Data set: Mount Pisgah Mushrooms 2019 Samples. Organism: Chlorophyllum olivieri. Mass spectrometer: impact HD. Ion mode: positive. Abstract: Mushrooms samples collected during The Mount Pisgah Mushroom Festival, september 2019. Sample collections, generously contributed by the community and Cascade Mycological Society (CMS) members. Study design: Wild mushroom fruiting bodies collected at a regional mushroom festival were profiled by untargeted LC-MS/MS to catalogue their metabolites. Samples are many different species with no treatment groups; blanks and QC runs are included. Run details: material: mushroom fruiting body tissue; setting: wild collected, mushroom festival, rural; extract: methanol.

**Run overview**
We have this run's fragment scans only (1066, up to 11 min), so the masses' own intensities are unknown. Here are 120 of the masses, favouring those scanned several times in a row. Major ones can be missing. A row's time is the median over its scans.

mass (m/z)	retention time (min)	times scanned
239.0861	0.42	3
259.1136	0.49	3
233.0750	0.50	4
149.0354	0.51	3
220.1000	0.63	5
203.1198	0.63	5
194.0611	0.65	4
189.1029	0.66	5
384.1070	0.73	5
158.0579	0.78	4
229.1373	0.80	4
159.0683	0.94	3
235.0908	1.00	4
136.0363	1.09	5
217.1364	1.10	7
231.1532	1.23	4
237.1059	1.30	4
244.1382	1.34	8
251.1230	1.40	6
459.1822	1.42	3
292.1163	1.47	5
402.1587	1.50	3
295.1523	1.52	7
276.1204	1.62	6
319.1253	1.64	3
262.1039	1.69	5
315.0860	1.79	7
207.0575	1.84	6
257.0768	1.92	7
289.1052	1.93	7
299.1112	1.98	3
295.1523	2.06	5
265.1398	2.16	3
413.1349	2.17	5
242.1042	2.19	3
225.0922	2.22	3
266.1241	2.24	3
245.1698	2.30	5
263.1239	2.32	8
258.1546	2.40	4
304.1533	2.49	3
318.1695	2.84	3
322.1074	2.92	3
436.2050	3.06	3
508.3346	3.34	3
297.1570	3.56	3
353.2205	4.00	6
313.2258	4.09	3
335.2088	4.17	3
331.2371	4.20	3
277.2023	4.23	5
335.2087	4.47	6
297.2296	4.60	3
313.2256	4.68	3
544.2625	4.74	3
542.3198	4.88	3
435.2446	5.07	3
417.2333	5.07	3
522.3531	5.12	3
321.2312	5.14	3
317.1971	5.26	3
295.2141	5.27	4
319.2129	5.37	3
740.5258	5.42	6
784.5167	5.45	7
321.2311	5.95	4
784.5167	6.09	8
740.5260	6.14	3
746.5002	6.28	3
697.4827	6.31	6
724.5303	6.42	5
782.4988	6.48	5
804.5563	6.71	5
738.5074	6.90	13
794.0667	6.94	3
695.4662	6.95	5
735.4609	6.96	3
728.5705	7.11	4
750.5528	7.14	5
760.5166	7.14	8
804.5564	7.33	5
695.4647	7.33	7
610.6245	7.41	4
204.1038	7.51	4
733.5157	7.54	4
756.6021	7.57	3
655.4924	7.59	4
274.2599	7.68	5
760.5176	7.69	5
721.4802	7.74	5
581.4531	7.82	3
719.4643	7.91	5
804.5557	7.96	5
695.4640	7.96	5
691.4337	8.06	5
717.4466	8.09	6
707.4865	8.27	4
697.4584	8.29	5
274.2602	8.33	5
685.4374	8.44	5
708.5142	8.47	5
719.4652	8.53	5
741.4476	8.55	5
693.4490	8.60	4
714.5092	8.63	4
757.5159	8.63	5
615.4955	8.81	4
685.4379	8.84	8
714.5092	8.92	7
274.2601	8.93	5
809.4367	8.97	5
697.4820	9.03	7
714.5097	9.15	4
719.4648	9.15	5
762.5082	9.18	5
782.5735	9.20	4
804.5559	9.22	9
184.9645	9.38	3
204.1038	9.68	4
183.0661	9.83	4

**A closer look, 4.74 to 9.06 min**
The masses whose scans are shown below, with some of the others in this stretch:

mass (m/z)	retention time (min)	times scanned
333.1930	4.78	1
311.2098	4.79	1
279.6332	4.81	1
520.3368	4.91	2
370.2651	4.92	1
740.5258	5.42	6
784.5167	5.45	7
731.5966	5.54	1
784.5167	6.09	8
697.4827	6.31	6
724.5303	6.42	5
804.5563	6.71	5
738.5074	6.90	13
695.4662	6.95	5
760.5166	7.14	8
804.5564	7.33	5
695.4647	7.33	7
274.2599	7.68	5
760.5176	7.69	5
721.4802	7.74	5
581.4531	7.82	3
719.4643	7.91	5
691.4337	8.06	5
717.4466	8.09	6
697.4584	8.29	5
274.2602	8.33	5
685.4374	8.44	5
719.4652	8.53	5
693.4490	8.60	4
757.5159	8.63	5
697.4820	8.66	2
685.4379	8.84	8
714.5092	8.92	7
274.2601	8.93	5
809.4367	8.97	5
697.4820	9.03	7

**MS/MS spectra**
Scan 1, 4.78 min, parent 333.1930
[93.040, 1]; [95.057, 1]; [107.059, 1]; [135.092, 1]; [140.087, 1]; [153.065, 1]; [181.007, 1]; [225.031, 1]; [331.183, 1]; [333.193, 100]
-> Best ion formula, uncertain: C17H25N4O3+. A better scan would help confirm this.

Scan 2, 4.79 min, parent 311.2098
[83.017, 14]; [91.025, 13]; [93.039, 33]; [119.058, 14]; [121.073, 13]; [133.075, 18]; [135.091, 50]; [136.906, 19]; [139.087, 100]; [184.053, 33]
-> Fragments with one fitting formula: 139.087 C7H11N2O+, 135.091 C8H11N2+, 133.075 C8H9N2+.

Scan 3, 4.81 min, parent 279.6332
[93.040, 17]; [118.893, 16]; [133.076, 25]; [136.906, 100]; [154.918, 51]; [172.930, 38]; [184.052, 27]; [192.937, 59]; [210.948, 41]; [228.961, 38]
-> Not annotated.

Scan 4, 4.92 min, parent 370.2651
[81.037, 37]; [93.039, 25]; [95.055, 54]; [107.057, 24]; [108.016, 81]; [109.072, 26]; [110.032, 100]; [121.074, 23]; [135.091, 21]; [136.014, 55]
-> Fragments with one fitting formula: 135.091 C8H11N2+.

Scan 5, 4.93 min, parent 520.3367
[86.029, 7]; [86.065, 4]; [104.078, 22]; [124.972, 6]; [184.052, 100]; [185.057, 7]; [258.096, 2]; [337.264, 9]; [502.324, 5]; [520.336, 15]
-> Tentative formulas, best first: C24H52NNaO7P+ 0.21.

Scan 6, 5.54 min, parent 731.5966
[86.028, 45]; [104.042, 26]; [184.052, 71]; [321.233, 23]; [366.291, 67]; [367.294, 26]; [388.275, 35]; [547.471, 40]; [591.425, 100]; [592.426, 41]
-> No confident match or formula.

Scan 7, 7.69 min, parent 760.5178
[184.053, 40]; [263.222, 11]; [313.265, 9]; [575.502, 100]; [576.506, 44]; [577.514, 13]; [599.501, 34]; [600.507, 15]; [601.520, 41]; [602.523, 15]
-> Lipid: PS 34:2 (C40H74NO10P, [M+H]+). Sum composition; the individual chains are not resolved.
Peaks:
601.520 C39H69O4+ (loss of CH6NO6P)
599.501 C39H67O4+
575.502 C37H67O4+ (loss of C3H8NO6P)
263.222 C14H31O4+

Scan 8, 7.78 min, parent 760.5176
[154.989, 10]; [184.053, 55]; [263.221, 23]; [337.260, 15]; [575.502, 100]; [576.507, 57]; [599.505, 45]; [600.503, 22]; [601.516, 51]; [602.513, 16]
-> phosphatidylserine; PS 34:2; C40H74NO10P; [M+H]+. Sum composition; the individual chains are not resolved.
Peaks:
602.513 C38H68NO4+ (loss of C2H7O6P)
601.516 C39H69O4+ (loss of CH6NO6P)
599.505 C39H67O4+
575.502 C37H67O4+ (loss of C3H8NO6P)
337.260 C20H35NO3+•
263.221 C14H31O4+
154.989 C6H4O3P+

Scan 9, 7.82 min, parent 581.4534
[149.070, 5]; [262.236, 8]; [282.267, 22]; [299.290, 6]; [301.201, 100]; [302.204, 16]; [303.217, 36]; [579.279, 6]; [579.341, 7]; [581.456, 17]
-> Tentative formulas, best first: C33H61N2O6+ 0.17.

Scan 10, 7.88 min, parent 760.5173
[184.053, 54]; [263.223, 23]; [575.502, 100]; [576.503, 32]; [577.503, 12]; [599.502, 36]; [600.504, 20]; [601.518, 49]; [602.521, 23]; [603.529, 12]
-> Level 3: PS 34:2 | C40H74NO10P | [M+H]+.
Peaks:
601.518 C39H69O4+ (loss of CH6NO6P)
599.502 C39H67O4+
577.503 C33H69O7+ (loss of C7H6NO3P)
575.502 C37H67O4+ (loss of C3H8NO6P)
263.223 C14H31O4+

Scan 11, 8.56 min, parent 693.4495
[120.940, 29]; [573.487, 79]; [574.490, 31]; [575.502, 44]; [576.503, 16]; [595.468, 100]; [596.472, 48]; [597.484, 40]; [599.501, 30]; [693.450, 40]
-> Lipid PA 34:3 (C37H67O8P, [M+Na]+); chains and positions are not fixed. (p = 0.93).
Peaks:
693.450 C37H67NaO8P+ precursor
597.484 C37H66NaO4+ (loss of HO4P)
595.468 C37H64NaO4+ (loss of H3PO4)
573.487 C35H66NaO4+ (loss of C2HO4P)

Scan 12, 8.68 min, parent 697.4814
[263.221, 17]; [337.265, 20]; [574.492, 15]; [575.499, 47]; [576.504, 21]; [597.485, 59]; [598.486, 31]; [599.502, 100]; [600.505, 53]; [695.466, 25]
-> C39H70O8P+; most likely C39H69O8P as [M+H]+. No structure assigned. (p = 0.91). Class: Glycerophospholipids.
Peaks:
599.502 C39H67O4+ (loss of H3PO4)
597.485 C39H65O4+
263.221 C14H31O4+

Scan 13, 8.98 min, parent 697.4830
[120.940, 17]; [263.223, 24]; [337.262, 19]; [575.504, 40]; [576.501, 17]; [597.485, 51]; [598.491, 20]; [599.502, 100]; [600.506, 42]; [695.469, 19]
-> C39H70O8P+; most likely C39H69O8P as [M+H]+. No structure assigned. (p = 0.91).
Peaks:
599.502 C39H67O4+ (loss of H3PO4)
597.485 C39H65O4+
575.504 C37H67O4+ (loss of C2H3O4P)

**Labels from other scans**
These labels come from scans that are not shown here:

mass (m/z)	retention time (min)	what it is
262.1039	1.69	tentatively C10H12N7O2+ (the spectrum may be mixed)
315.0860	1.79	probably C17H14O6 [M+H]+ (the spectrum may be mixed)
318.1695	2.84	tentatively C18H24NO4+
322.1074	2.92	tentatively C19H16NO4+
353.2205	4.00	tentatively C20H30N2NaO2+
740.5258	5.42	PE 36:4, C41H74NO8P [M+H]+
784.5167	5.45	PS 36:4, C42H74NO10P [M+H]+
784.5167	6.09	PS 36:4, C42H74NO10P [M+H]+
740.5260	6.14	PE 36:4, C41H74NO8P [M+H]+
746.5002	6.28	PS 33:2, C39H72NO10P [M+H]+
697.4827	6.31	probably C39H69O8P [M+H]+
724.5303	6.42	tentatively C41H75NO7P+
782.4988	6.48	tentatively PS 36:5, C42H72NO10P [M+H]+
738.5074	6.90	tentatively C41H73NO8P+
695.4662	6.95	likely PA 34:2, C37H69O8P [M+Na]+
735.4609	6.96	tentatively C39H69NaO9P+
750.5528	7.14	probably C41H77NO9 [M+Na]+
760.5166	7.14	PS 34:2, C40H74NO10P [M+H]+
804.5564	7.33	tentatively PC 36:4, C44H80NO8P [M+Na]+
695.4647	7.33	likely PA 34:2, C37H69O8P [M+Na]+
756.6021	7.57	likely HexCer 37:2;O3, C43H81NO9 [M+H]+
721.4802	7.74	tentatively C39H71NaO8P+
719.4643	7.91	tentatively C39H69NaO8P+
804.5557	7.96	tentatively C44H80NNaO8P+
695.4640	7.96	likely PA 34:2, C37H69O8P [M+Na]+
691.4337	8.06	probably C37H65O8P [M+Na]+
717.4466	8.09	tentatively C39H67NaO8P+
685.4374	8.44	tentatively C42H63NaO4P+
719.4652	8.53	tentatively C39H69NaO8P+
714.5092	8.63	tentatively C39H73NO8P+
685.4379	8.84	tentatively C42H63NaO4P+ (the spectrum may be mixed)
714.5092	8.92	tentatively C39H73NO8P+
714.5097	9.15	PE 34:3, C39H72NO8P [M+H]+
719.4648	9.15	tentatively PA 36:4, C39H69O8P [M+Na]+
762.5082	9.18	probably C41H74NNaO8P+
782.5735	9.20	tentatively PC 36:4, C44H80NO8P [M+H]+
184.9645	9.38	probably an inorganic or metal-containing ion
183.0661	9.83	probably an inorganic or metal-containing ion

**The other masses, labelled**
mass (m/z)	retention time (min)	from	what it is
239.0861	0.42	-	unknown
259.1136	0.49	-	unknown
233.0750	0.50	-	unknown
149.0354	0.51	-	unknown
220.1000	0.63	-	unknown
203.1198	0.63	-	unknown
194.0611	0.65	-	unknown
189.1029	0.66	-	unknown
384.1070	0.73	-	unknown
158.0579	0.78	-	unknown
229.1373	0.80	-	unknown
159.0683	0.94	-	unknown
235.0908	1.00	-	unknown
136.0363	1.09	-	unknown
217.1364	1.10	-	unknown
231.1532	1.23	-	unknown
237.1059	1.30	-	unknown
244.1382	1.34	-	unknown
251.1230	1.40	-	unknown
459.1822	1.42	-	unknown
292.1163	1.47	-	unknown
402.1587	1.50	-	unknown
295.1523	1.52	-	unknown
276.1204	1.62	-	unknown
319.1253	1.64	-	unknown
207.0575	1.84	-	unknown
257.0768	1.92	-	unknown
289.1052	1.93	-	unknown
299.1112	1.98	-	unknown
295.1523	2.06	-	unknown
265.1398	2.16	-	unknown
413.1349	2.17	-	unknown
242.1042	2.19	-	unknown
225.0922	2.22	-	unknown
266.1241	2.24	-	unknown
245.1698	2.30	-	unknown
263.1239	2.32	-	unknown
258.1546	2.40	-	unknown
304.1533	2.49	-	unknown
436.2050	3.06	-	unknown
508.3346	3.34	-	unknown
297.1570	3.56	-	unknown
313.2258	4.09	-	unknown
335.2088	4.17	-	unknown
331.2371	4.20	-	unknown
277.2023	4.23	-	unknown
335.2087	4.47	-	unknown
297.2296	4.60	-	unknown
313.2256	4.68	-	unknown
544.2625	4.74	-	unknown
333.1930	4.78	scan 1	tentatively C17H25N4O3+
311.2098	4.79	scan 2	unknown
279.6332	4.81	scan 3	unknown
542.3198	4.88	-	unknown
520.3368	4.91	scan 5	unknown
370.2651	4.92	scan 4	unknown
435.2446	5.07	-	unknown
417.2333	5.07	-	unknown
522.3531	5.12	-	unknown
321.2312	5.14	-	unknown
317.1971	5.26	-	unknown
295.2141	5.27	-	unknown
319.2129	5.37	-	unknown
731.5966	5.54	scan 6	unknown
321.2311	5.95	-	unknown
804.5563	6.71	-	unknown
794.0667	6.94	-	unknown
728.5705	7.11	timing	probably [M+H]+ of the molecule that gives 750.5528 (C41H77NO9)
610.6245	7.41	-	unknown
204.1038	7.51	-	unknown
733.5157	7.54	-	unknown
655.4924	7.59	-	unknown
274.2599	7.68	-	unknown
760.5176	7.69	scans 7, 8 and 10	PS 34:2, C40H74NO10P [M+H]+
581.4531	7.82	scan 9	unknown
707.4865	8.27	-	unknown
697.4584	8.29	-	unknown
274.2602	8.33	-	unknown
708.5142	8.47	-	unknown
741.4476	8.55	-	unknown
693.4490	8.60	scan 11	PA 34:3, C37H67O8P [M+Na]+
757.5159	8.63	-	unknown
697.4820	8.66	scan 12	probably C39H69O8P [M+H]+
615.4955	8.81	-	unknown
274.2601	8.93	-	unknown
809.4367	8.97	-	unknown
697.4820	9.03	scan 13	probably C39H69O8P [M+H]+
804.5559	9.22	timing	probably [M+Na]+ of the molecule that gives 782.5735 (tentatively PC 36:4)
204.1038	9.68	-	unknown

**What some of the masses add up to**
- At 7.14 min, 2 masses probably come from one molecule, C41H77NO9: 750.5528 [M+Na]+ and 728.5705 [M+H]+.
- At 9.20 min, 2 masses probably come from one molecule, tentatively PC 36:4 (C44H80NO8P): 782.5735 [M+H]+ and 804.5559 [M+Na]+.